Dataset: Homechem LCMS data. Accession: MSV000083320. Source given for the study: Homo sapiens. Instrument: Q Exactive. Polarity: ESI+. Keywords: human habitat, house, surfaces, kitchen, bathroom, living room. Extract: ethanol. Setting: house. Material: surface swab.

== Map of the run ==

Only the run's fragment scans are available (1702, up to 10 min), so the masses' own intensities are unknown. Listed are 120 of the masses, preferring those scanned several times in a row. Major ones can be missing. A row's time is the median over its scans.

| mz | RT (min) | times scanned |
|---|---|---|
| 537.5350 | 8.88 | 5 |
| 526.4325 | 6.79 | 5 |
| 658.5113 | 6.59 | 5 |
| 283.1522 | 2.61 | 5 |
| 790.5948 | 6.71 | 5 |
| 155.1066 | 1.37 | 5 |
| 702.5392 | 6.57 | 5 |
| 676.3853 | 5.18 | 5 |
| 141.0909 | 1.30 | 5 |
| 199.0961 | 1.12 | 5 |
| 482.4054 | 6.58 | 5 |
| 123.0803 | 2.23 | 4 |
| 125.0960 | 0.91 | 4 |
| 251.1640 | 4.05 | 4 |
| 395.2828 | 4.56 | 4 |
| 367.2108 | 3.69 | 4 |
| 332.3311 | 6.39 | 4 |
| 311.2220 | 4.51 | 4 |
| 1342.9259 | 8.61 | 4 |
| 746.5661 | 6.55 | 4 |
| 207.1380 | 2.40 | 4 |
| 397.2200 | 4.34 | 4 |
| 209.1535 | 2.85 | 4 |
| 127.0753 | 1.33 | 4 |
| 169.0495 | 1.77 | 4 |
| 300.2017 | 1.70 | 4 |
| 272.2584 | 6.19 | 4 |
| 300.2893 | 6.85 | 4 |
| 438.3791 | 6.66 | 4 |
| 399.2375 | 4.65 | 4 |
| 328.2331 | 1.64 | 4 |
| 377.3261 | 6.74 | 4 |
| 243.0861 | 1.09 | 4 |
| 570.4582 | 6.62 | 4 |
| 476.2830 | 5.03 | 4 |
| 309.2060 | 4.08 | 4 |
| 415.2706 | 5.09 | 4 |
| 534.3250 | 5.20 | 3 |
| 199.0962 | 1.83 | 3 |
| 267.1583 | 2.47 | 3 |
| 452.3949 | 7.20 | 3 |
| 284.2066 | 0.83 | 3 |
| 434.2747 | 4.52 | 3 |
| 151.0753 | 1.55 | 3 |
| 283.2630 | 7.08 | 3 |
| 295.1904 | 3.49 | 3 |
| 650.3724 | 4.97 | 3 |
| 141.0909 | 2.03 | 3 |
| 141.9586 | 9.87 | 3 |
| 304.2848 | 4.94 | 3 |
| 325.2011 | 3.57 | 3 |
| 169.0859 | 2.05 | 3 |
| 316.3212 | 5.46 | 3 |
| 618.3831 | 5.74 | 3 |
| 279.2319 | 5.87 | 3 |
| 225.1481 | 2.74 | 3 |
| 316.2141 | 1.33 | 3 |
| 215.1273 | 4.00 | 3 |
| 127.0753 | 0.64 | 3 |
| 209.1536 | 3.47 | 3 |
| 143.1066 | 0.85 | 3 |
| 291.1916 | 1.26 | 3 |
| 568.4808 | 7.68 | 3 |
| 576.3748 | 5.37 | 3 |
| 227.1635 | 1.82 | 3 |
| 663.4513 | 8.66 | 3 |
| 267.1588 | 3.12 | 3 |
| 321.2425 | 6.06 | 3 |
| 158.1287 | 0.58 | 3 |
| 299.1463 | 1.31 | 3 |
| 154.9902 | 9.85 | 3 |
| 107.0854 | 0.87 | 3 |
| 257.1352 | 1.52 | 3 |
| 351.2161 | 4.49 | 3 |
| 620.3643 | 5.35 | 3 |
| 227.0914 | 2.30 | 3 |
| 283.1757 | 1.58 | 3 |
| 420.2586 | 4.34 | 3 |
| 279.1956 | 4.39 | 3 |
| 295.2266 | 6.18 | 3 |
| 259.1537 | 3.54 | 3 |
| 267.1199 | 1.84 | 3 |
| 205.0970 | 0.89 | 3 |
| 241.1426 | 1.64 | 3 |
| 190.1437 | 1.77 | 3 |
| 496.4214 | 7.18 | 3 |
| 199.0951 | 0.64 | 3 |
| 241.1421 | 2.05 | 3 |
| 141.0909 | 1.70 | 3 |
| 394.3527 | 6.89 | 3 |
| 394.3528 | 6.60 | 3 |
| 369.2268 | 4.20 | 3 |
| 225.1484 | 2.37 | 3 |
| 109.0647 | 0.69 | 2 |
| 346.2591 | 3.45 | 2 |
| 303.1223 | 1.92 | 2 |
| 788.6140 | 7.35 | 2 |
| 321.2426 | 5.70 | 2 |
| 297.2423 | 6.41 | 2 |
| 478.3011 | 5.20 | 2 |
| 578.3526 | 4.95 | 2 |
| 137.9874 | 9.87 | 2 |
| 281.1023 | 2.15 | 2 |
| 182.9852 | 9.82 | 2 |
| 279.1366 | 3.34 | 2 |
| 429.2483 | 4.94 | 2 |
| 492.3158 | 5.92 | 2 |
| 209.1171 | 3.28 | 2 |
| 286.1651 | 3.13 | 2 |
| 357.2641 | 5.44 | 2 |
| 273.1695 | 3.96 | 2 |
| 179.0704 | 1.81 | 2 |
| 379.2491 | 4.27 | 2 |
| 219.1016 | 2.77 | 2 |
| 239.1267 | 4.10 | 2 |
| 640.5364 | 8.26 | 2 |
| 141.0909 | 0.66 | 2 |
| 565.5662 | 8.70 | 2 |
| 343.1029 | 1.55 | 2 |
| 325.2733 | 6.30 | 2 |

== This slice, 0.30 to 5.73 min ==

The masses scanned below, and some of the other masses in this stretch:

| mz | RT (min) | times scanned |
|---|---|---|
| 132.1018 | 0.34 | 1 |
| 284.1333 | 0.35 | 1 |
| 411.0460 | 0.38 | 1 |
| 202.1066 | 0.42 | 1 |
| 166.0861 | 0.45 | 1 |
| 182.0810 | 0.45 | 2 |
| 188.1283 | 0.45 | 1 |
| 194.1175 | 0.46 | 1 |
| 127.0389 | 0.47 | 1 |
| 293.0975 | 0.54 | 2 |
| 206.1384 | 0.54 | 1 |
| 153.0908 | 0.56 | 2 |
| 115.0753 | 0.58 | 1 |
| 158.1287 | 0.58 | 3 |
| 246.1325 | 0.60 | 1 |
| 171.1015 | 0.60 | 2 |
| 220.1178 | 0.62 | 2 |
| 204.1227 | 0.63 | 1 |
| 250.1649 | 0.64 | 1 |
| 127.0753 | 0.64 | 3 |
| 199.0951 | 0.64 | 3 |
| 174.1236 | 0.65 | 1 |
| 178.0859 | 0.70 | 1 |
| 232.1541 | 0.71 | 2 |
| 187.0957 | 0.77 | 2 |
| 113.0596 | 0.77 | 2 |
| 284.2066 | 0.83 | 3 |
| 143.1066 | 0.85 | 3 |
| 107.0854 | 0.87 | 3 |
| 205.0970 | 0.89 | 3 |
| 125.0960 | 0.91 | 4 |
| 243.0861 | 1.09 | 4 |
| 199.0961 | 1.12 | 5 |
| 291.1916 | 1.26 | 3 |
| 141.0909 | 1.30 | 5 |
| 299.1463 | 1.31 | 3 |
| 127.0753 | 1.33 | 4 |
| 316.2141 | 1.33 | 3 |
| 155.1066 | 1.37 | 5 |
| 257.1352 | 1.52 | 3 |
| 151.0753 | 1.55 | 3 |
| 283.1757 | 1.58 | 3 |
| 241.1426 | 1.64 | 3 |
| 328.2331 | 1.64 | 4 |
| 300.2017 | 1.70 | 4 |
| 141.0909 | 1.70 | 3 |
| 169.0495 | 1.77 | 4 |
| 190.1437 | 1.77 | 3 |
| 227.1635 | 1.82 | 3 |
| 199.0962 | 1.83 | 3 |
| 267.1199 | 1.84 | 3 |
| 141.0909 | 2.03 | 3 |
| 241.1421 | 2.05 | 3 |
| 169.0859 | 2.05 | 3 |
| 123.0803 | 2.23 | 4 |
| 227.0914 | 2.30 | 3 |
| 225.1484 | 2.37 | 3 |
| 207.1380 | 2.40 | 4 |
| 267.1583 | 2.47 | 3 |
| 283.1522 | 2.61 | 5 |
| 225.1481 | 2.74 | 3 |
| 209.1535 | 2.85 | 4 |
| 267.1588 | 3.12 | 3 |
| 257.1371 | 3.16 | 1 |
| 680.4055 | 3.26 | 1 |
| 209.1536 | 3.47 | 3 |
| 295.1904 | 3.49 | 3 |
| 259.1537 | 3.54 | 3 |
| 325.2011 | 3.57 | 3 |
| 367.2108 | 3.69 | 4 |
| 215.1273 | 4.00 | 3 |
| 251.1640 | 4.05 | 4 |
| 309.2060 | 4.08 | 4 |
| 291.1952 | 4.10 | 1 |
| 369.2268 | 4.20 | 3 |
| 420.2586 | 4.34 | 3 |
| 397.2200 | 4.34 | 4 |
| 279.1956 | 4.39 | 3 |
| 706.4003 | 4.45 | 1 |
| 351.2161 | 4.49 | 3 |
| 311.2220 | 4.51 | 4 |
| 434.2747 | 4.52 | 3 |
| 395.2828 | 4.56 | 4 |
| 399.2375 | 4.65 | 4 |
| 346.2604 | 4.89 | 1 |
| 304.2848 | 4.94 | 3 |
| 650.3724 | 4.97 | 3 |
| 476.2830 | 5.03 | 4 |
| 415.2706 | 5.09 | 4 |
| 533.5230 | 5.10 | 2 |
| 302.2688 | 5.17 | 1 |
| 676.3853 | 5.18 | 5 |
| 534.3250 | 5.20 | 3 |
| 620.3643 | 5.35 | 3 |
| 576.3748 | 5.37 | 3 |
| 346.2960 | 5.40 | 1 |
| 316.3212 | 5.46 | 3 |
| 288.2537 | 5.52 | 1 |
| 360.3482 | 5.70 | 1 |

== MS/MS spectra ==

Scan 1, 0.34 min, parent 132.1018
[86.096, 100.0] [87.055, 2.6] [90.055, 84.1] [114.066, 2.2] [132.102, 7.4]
Composition C6H14NO2+; not identified further. Estimated probability 1.00. Class: Carboxylic acids and derivatives.
Peak assignments: 86.096 C5H12N+ (CH2O2 lost); 90.055 C3H8NO2+ (C3H6 lost); 132.102 C6H14NO2+ (precursor)

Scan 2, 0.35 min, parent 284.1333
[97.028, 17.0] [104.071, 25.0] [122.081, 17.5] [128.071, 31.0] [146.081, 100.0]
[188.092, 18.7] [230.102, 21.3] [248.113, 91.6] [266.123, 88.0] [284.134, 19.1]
C10H21NO8, [M+H]+: O=CC(NCC(O)C(O)CO)C(O)C(O)C(O)CO or an isomer (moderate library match).
Peak assignments: 97.028 C5H5O2+; 104.071 C4H10NO2+; 122.081 C4H12NO3+; 128.071 C6H10NO2+; 146.081 C6H12NO3+; 188.092 C8H14NO4+; 230.102 C10H16NO5+ (3 H2O lost); 248.113 C10H18NO6+ (2 H2O lost); 266.123 C10H20NO7+ (H2O lost); 284.134 C10H22NO8+ (precursor)

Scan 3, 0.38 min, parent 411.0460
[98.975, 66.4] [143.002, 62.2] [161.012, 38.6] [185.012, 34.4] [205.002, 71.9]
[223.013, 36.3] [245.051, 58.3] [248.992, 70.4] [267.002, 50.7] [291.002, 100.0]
Ranked ion formulas (unconfirmed): C11H17N4O9P2+ 0.37. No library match.

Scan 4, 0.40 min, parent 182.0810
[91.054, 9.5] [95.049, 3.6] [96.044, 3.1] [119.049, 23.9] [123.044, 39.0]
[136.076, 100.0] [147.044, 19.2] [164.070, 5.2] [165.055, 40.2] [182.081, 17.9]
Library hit: Tyrosine; C9H11NO3; [M+H]+; NC(Cc1ccc(O)cc1)C(=O)O.
Peak assignments: 91.054 C7H7+ (C2H5NO3 lost); 95.049 C6H7O+ (C3H5NO2 lost); 119.049 C8H7O+ (CH5NO2 lost); 123.044 C7H7O2+ (C2H5NO lost); 136.076 C8H10NO+ (CH2O2 lost); 147.044 C9H7O2+ (H2O + NH3 lost); 165.055 C9H9O3+ (NH3 lost); 182.081 C9H12NO3+ (precursor)

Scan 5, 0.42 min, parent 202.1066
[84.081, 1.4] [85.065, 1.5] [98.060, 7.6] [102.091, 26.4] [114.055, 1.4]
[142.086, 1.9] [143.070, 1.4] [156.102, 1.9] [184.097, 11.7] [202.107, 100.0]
Composition C9H16NO4+; not identified further. Estimated probability 0.95.
Peak assignments: 84.081 C5H10N+; 85.065 C5H9O+; 98.060 C5H8NO+; 102.091 C5H12NO+; 114.055 C5H8NO2+ (C4H8O2 lost); 142.086 C7H12NO2+ (C2H4O2 lost); 143.070 C7H11O3+ (C2H5NO lost); 156.102 C8H14NO2+ (CH2O2 lost); 184.097 C9H14NO3+ (H2O lost); 202.107 C9H16NO4+ (precursor)

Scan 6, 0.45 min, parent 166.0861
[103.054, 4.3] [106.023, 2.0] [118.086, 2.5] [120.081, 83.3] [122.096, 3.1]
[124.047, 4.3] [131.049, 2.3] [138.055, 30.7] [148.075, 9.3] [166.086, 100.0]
Composition C9H12NO2+; not identified further. Estimated probability 1.00.
Peak assignments: 103.054 C8H7+ (CH5NO2 lost); 120.081 C8H10N+ (CH2O2 lost); 138.055 C7H8NO2+ (C2H4 lost); 148.075 C9H10NO+ (H2O lost); 166.086 C9H12NO2+ (precursor)

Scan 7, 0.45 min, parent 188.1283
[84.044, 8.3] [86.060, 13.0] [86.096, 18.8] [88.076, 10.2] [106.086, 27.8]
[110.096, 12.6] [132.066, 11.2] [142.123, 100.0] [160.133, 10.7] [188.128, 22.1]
Composition C9H18NO3+; not identified further. Estimated probability 0.99.
Chance of each structure for C9H19NO4 [M+H-H2O]+: 0.15 CC(C)CC(NC(C)C(O)O)C(=O)O; 0.03 CCC(C)C(NC(C)C(O)O)C(=O)O; 0.82 not listed
Peak assignments: 84.044 C4H6NO+; 86.060 C4H8NO+; 86.096 C5H12N+; 88.076 C4H10NO+; 106.086 C4H12NO2+ (C5H6O lost); 110.096 C7H12N+ (C2H6O3 lost); 132.066 C5H10NO3+ (C4H8 lost); 142.123 C8H16NO+ (CH2O2 lost); 160.133 C8H18NO2+ (CO lost); 188.128 C9H18NO3+ (precursor)

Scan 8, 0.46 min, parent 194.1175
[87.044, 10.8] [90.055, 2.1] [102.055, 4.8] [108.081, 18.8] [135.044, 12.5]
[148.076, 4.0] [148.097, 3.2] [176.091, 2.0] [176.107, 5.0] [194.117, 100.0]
Composition C11H16NO2+; not identified further. Estimated probability 0.99.
Peak assignments: 87.044 C4H7O2+; 90.055 C3H8NO2+; 102.055 C4H8NO2+ (C7H8 lost); 108.081 C7H10N+ (C4H6O2 lost); 135.044 C8H7O2+ (C3H9N lost); 148.076 C9H10NO+ (C2H6O lost); 176.107 C11H14NO+ (H2O lost); 194.117 C11H16NO2+ (precursor)

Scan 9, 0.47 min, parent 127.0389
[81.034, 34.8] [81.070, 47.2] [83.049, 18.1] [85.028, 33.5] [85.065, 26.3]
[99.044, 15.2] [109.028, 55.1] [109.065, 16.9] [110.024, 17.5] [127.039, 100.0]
Composition C6H7O3+; not identified further. Estimated probability 1.00.
Peak assignments: 81.034 C5H5O+ (CH2O2 lost); 83.049 C5H7O+ (CO2 lost); 85.028 C4H5O2+ (C2H2O lost); 99.044 C5H7O2+ (CO lost); 109.028 C6H5O2+ (H2O lost); 127.039 C6H7O3+ (precursor)

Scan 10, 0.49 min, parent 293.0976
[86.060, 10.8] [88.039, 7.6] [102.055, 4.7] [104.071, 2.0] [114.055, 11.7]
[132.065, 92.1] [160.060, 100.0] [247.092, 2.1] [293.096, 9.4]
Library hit: EDTA; C10H16N2O8; [M+H]+; O=C(O)CN(CCN(CC(=O)O)CC(=O)O)CC(=O)O.
Peak assignments: 86.060 C4H8NO+; 88.039 C3H6NO2+; 102.055 C4H8NO2+; 104.071 C4H10NO2+; 114.055 C5H8NO2+; 132.065 C5H10NO3+; 160.060 C6H10NO4+ (*CCN(CC(=O)O)CC(=O)O); 247.092 C9H15N2O6+ (CH2O2 lost); 293.096 C10H17N2O8+ (precursor)

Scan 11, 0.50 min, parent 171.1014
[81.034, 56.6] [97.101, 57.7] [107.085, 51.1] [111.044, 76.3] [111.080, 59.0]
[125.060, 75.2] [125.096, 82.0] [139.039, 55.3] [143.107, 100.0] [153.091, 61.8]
Composition C9H15O3+; not identified further. Estimated probability 1.00.
Peak assignments: 81.034 C5H5O+ (C4H10O2 lost); 97.101 C7H13+ (C2H2O3 lost); 107.085 C8H11+ (CH2O2 + H2O lost); 111.044 C6H7O2+ (C3H8O lost); 111.080 C7H11O+ (C2H4O2 lost); 125.060 C7H9O2+ (C2H6O lost); 143.107 C8H15O2+ (CO lost); 153.091 C9H13O2+ (H2O lost)

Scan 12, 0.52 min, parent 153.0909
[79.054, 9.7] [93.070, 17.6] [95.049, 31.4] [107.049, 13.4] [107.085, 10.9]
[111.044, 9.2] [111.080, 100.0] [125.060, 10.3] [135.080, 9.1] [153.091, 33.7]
Composition C9H13O2+; not identified further. Estimated probability 1.00.
Peak assignments: 79.054 C6H7+ (C3H6O2 lost); 93.070 C7H9+ (C2H4O2 lost); 95.049 C6H7O+ (C3H6O lost); 107.049 C7H7O+ (C2H6O lost); 107.085 C8H11+ (CH2O2 lost); 111.044 C6H7O2+ (C3H6 lost); 111.080 C7H11O+ (C2H2O lost); 125.060 C7H9O2+ (C2H4 lost); 135.080 C9H11O+ (H2O lost); 153.091 C9H13O2+ (precursor)

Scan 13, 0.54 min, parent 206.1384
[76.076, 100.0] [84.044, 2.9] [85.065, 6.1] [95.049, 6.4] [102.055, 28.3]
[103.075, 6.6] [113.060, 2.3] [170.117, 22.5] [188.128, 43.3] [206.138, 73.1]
Dexpanthenol, C9H19NO4, [M+H]+, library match (level 2). SMILES CC(C)(CO)C(O)C(=O)NCCCO.
Peak assignments: 76.076 C3H10NO+; 84.044 C4H6NO+; 85.065 C5H9O+; 95.049 C6H7O+; 102.055 C4H8NO2+ (*C(=O)NCCCO); 103.075 C5H11O2+ (*C(O)C(C)(C)CO); 113.060 C6H9O2+; 170.117 C9H16NO2+ (2 H2O lost); 188.128 C9H18NO3+ (H2O lost); 206.138 C9H20NO4+ (precursor)

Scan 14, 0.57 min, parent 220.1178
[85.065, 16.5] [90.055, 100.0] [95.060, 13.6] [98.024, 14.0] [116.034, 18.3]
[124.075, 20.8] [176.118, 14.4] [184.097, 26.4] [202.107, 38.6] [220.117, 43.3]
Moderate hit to pantothenic acid, CC(C)(CO)C(O)C(=O)NCCC(=O)O; C9H17NO5 as [M+H]+. The formula is firmer than the structure.
Peak assignments: 85.065 C5H9O+; 90.055 C3H8NO2+; 98.024 C4H4NO2+; 116.034 C4H6NO3+; 124.075 C7H10NO+; 184.097 C9H14NO3+ (2 H2O lost); 202.107 C9H16NO4+ (H2O lost); 220.117 C9H18NO5+ (precursor)

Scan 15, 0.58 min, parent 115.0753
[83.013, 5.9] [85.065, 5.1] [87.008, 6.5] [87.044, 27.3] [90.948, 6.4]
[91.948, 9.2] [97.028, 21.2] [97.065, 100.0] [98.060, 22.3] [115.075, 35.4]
Ion C6H11O2+, likely [M+H]+ of C6H10O2; structure open. Estimated probability 0.97.
Chance of each structure for C6H10O2 [M+H]+: 0.07 3-hexenoic acid, CCC=CCC(=O)O; 0.06 Adipaldehyde, O=CCCCCC=O; 0.05 4-methyl-2-oxopentanal, CC(C)CC(=O)C=O; 0.05 2,3-hexanedione, CCCC(=O)C(C)=O; 0.04 Hexane-2,5-dione, CC(=O)CCC(C)=O; 0.73 not listed
Peak assignments: 85.065 C5H9O+ (CH2O lost); 87.044 C4H7O2+ (C2H4 lost); 97.065 C6H9O+ (H2O lost); 115.075 C6H11O2+ (precursor)

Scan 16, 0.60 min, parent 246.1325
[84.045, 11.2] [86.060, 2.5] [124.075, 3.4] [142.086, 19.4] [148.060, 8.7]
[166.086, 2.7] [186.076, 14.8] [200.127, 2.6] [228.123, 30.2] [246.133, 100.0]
Best ion formula, uncertain: C11H20NO5+. This scan alone may not settle the call. Estimated probability 0.81.
Chance of each structure for C11H21NO6 [M+H-H2O]+: 0.09 CCCCC(=O)NC1C(O)OC(CO)C(O)C1O; 0.03 CC(C)CC(=O)NC1C(O)OC(CO)C(O)C1O (in silico); 0.88 not listed
Peak assignments: 84.045 C4H6NO+; 86.060 C4H8NO+; 124.075 C7H10NO+; 142.086 C7H12NO2+; 148.060 C5H10NO4+ (C6H10O lost); 166.086 C9H12NO2+; 186.076 C8H12NO4+ (C3H8O lost); 228.123 C11H18NO4+ (H2O lost); 246.133 C11H20NO5+ (precursor)

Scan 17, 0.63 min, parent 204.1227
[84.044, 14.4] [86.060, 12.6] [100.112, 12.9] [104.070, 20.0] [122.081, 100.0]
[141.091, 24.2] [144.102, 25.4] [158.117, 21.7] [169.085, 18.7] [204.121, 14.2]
Composition C9H18NO4+; not identified further. Estimated probability 1.00.
Peak assignments: 84.044 C4H6NO+; 86.060 C4H8NO+; 100.112 C6H14N+; 104.070 C4H10NO2+; 122.081 C4H12NO3+ (C5H6O lost); 141.091 C8H13O2+ (CH5NO2 lost); 144.102 C7H14NO2+ (C2H4O2 lost); 158.117 C8H16NO2+ (CH2O2 lost); 169.085 C9H13O3+ (H2O + NH3 lost); 204.121 C9H18NO4+ (precursor)

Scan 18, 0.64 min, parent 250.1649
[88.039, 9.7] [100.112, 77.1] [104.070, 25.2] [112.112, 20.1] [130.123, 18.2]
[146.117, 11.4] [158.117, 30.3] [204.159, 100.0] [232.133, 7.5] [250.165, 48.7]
Ion C11H24NO5+, likely [M+H]+ of C11H23NO5; structure open. Estimated probability 0.99.
Chance of each structure for C11H23NO5 [M+H]+: 0.09 CCCCCC(NCC(O)C(O)CO)C(=O)O (in silico); 0.03 CCCCCC(NC(CO)(CO)CO)C(=O)O (in silico); 0.88 not listed
Peak assignments: 88.039 C3H6NO2+; 100.112 C6H14N+; 104.070 C4H10NO2+; 112.112 C7H14N+; 130.123 C7H16NO+; 146.117 C7H16NO2+; 158.117 C8H16NO2+ (C3H8O3 lost); 204.159 C10H22NO3+ (CH2O2 lost); 250.165 C11H24NO5+ (precursor)

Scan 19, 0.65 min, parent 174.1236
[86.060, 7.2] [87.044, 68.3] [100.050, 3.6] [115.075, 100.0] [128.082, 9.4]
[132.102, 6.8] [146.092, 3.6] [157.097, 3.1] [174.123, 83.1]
Ion C7H16N3O2+, likely [M+H]+ of C7H15N3O2; structure open. Estimated probability 0.99. Class: Carboxylic acids and derivatives.
Chance of each structure for C7H15N3O2 [M+H]+: 0.17 ethyl 4-(diaminomethylideneamino)butanoate, CCOC(=O)CCCNC(=N)N (in silico); 0.83 not listed
Peak assignments: 86.060 C4H8NO+ (C3H8N2O lost); 87.044 C4H7O2+ (C3H9N3 lost); 115.075 C6H11O2+ (CH5N3 lost); 128.082 C5H10N3O+ (C2H6O lost); 132.102 C6H14NO2+ (CH2N2 lost); 174.123 C7H16N3O2+ (precursor)

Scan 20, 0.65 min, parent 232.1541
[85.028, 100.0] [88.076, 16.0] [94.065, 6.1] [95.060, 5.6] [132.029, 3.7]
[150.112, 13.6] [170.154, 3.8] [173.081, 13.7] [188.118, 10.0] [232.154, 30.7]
Level 3: CAR 4:0 | C11H21NO4 | [M+H]+.
Peak assignments: 85.028 C4H5O2+; 88.076 C4H10NO+; 94.065 C6H8N+; 150.112 C6H16NO3+ (C5H6O lost); 173.081 C8H13O4+ (C3H9N lost); 232.154 C11H22NO4+ (precursor)

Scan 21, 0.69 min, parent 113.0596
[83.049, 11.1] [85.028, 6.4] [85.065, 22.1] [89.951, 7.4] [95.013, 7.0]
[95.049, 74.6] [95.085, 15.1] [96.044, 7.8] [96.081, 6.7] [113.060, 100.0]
Ion C6H9O2+, likely [M+H]+ of C6H8O2; structure open. Estimated probability 0.91.
Chance of each structure for C6H8O2 [M+H]+: 0.13 3-Methyl-1,2-cyclopentanedione, CC1CCC(=O)C1=O; 0.06 4-methyl-2-oxopent-3-enal, CC(C)=CC(=O)C=O; 0.03 2-methylpent-2-enedial, CC(C=O)=CCC=O; 0.78 not listed
Peak assignments: 83.049 C5H7O+ (CH2O lost); 85.028 C4H5O2+ (C2H4 lost); 85.065 C5H9O+ (CO lost); 95.049 C6H7O+ (H2O lost); 113.060 C6H9O2+ (precursor)

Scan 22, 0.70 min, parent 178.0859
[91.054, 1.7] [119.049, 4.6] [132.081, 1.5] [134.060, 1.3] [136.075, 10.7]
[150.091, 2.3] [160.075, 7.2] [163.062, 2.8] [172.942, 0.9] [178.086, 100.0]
Composition C10H12NO2+; not identified further. Estimated probability 1.00.
Peak assignments: 91.054 C7H7+ (C3H5NO2 lost); 119.049 C8H7O+ (C2H5NO lost); 132.081 C9H10N+ (CH2O2 lost); 134.060 C8H8NO+ (C2H4O lost); 136.075 C8H10NO+ (C2H2O lost); 150.091 C9H12NO+ (CO lost); 160.075 C10H10NO+ (H2O lost); 163.062 C9H9NO2+•; 178.086 C10H12NO2+ (precursor)

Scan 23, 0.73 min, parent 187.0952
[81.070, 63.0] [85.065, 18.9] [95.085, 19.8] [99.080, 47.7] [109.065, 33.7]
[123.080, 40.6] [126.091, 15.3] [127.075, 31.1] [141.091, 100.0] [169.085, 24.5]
Neutral losses: H2O to 169.085, CH2O2 to 141.091, CH2O2 + H2O to 123.080. Fragments with one fitting formula: 141.091 C8H13O2+, 127.075 C7H11O2+, 126.091 C7H12NO+, 123.080 C8H11O+, 109.065 C7H9O+, 99.080 C6H11O+, 95.085 C7H11+, 85.065 C5H9O+, 81.070 C6H9+. No formula scored well. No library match.

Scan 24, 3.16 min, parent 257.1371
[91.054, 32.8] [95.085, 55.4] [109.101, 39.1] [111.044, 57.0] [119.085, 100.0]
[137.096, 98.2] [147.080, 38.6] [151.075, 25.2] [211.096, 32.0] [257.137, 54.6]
Best ion formula, uncertain: C13H21O5+. This scan alone may not settle the call. Estimated probability 0.67.
Peak assignments: 91.054 C7H7+; 95.085 C7H11+; 109.101 C8H13+; 111.044 C6H7O2+; 119.085 C9H11+; 137.096 C9H13O+; 147.080 C10H11O+; 151.075 C9H11O2+; 211.096 C11H15O4+ (C2H6O lost); 257.137 C13H21O5+ (precursor)

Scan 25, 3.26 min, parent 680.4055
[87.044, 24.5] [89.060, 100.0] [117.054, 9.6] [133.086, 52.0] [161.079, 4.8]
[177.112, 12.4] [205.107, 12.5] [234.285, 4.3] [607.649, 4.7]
Ion C29H62NO16+, likely [M+NH4]+ of C29H58O16; structure open. Estimated probability 0.83.
Chance of each structure for C29H58O16 [M+NH4]+: 0.21 O=C(O)CCOCCOCCOCCOCCOCCOCCOCCOCCOCCOCCOCCOCCOCCO; 0.11 COC(=O)COCCOCCOCCOCCOCCOCCOCCOCCOCCOCCOCCOCCOCCO; 0.04 O=COCCOCCOCCOCCOCCOCCOCCOCCOCCOCCOCCOCCOCCOCCO (in silico); 0.64 not listed
Peak assignments: 87.044 C4H7O2+; 89.060 C4H9O2+; 117.054 C5H9O3+; 133.086 C6H13O3+; 177.112 C8H17O4+; 205.107 C9H17O5+

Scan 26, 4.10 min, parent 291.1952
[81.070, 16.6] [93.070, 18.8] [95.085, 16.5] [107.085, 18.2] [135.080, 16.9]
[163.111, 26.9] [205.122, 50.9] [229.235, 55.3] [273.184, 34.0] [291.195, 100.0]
Composition C18H27O3+; not identified further. Estimated probability 1.00.
Peak assignments: 81.070 C6H9+; 93.070 C7H9+; 95.085 C7H11+; 107.085 C8H11+; 135.080 C9H11O+; 163.111 C11H15O+; 205.122 C13H17O2+ (C5H10O lost); 273.184 C18H25O2+ (H2O lost); 291.195 C18H27O3+ (precursor)

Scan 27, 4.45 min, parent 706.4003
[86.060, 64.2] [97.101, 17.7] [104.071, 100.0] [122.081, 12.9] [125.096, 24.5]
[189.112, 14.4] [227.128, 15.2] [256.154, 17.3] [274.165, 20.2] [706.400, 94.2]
Ranked ion formulas (unconfirmed): C34H60NO14+ 0.81. Assuming C34H60NO14+: peaks explained: 274.165 C13H24NO5+, 256.154 C13H22NO4+, 227.128 C12H19O4+, 189.112 C9H17O4+, 122.081 C4H12NO3+, 104.071 C4H10NO2+, 97.101 C7H13+, 86.060 C4H8NO+. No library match.

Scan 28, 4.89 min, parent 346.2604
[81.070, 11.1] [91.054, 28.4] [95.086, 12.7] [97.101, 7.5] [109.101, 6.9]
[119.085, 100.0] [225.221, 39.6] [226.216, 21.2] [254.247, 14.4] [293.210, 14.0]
Best ion formula, uncertain: C18H36NO5+. This scan alone may not settle the call. Estimated probability 0.72.
Peak assignments: 81.070 C6H9+; 91.054 C7H7+; 95.086 C7H11+; 97.101 C7H13+; 109.101 C8H13+; 119.085 C9H11+; 225.221 C15H29O+; 226.216 C14H28NO+; 254.247 C16H32NO+ (C2H4O4 lost); 293.210 C18H29O3+ (2 H2O + NH3 lost)

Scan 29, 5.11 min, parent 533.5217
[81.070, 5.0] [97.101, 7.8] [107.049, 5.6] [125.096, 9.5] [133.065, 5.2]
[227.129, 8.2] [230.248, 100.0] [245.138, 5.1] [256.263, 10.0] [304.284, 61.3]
Fragments with one fitting formula: 107.049 C7H7O+, 97.101 C7H13+, 81.070 C6H9+. No formula scored well. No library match.

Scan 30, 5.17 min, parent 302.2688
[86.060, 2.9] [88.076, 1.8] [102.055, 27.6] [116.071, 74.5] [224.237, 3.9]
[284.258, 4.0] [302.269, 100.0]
[M+H]+ of C17H35NO3; probably CCCCCCCCCCCCCNC(C(=O)O)C(C)O or a near isomer. Estimated probability 0.73.
Peak assignments: 102.055 C4H8NO2+; 116.071 C5H10NO2+; 224.237 C15H30N+ (C2H6O3 lost); 284.258 C17H34NO2+ (H2O lost); 302.269 C17H36NO3+ (precursor)

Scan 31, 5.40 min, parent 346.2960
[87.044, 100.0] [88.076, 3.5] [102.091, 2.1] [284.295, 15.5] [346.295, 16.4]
Ranked ion formulas (unconfirmed): C19H40NO4+ 0.64. Assuming C19H40NO4+: peaks explained: 284.295 C18H38NO+, 87.044 C4H7O2+. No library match.

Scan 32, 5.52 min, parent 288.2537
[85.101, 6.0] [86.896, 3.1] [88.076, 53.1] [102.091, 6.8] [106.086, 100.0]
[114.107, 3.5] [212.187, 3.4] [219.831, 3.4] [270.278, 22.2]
Best ion formula, uncertain: C16H34NO3+. Another ion of the same compound would help confirm this. Estimated probability 0.70.
Peak assignments: 85.101 C6H13+

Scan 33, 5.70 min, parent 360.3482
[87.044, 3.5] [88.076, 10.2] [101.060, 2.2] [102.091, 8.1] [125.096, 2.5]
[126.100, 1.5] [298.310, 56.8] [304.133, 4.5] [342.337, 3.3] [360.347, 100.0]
Ion C21H46NO3+, likely [M+H]+ of C21H45NO3; structure open. Estimated probability 0.85.
Chance of each structure for C21H45NO3 [M+H]+: 0.21 CCCCCCCCCCCCCCCN(CCO)CCOCCO (in silico); 0.79 not listed
Peak assignments: 87.044 C4H7O2+; 88.076 C4H10NO+; 102.091 C5H12NO+; 298.310 C19H40NO+ (C2H6O2 lost); 342.337 C21H44NO2+ (H2O lost); 360.347 C21H46NO3+ (precursor)

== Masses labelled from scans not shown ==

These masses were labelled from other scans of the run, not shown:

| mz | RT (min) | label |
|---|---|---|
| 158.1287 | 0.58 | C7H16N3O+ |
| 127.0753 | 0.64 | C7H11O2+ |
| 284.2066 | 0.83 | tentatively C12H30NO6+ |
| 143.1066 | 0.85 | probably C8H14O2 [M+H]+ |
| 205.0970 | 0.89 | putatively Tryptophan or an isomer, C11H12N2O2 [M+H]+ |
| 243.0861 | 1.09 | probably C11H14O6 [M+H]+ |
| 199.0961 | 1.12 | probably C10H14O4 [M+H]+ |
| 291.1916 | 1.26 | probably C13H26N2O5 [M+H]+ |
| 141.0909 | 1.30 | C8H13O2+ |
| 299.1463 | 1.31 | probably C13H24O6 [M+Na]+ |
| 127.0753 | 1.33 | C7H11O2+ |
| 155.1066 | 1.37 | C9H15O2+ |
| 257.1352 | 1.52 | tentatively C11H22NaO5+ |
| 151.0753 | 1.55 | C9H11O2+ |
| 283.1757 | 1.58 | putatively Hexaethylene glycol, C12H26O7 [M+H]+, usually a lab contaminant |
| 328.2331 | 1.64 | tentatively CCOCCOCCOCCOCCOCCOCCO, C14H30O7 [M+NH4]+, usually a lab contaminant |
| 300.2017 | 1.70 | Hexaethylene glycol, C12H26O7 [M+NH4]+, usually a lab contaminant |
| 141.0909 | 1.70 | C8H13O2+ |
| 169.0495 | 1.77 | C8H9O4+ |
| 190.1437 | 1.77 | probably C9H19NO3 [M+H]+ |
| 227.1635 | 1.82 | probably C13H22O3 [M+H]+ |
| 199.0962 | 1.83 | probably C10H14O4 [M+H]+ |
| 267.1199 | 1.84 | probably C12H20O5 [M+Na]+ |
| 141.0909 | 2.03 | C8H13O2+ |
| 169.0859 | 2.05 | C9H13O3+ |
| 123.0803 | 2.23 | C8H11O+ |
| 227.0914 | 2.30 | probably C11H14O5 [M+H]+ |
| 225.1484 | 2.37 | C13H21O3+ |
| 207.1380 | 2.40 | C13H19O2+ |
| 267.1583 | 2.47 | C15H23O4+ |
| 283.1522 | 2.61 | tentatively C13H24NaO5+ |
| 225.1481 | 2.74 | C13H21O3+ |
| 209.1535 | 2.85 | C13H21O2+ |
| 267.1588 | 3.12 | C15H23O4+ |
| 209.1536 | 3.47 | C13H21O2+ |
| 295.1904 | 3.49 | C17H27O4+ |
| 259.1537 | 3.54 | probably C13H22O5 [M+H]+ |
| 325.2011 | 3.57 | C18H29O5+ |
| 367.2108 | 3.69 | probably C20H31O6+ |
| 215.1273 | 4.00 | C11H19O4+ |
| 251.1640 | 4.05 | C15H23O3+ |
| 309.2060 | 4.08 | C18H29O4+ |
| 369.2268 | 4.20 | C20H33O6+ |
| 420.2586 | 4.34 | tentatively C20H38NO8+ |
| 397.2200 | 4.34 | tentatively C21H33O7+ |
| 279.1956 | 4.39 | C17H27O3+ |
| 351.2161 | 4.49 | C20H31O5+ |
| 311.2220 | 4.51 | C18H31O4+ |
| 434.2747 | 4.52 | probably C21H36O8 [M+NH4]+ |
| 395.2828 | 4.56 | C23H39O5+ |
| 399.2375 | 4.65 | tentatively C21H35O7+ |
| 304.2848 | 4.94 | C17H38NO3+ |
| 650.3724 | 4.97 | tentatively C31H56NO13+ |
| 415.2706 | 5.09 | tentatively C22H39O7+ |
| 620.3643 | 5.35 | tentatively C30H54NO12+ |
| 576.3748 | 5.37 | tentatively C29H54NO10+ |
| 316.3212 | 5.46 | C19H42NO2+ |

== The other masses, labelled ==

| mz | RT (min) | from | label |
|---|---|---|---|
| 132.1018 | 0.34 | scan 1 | C6H14NO2+ |
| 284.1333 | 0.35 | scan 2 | tentatively O=CC(NCC(O)C(O)CO)C(O)C(O)C(O)CO or an isomer, C10H21NO8 [M+H]+ |
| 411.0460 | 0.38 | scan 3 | unlabelled |
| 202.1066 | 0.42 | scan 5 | C9H16NO4+ |
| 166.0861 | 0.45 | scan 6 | C9H12NO2+ |
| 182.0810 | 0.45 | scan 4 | putatively Tyrosine, C9H11NO3 [M+H]+ |
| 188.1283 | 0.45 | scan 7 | C9H18NO3+ |
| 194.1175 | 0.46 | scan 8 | C11H16NO2+ |
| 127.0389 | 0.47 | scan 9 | C6H7O3+ |
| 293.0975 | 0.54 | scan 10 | putatively EDTA, C10H16N2O8 [M+H]+, usually a lab contaminant |
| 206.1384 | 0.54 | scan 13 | putatively Dexpanthenol, C9H19NO4 [M+H]+ |
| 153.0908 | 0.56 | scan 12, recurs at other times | C9H13O2+ (perhaps background, or a peak's tail) |
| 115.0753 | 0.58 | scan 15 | probably C6H10O2 [M+H]+ |
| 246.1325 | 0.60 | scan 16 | tentatively C11H20NO5+ |
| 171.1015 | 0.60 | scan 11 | C9H15O3+ |
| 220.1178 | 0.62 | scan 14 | tentatively pantothenic acid or an isomer, C9H17NO5 [M+H]+ |
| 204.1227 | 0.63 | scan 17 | C9H18NO4+ |
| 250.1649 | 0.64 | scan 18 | probably C11H23NO5 [M+H]+ |
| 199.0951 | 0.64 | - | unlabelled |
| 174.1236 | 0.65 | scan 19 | probably C7H15N3O2 [M+H]+ |
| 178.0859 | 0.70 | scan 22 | C10H12NO2+ |
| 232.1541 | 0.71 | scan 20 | CAR 4:0, C11H21NO4 [M+H]+ |
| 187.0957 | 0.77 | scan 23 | unlabelled |
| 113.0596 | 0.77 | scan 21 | probably C6H8O2 [M+H]+ |
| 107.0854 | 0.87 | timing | probably [M+H-2H2O]+ of the molecule that gives 143.1066 (C8H14O2) |
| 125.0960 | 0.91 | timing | probably [M+H-H2O]+ of the molecule that gives 143.1066 (C8H14O2) |
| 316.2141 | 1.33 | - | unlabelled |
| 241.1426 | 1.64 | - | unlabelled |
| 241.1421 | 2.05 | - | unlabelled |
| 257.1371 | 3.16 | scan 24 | tentatively C13H21O5+ |
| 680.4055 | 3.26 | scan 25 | probably C29H58O16 [M+NH4]+ |
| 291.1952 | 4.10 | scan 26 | C18H27O3+ |
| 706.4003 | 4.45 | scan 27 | unlabelled |
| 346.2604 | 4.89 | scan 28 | tentatively C18H36NO5+ |
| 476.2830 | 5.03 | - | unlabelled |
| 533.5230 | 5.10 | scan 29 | unlabelled |
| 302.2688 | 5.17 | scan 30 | likely CCCCCCCCCCCCCNC(C(=O)O)C(C)O or an isomer, C17H35NO3 [M+H]+ |
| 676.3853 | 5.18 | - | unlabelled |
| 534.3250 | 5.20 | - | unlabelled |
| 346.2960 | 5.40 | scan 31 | unlabelled |
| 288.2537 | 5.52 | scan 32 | tentatively C16H34NO3+ |
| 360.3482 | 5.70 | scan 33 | probably C21H45NO3 [M+H]+ |

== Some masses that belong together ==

- At 0.85 min, 3 masses probably come from one molecule, C8H14O2: 143.1066 [M+H]+, 125.0960 [M+H-H2O]+ and 107.0854 [M+H-2H2O]+.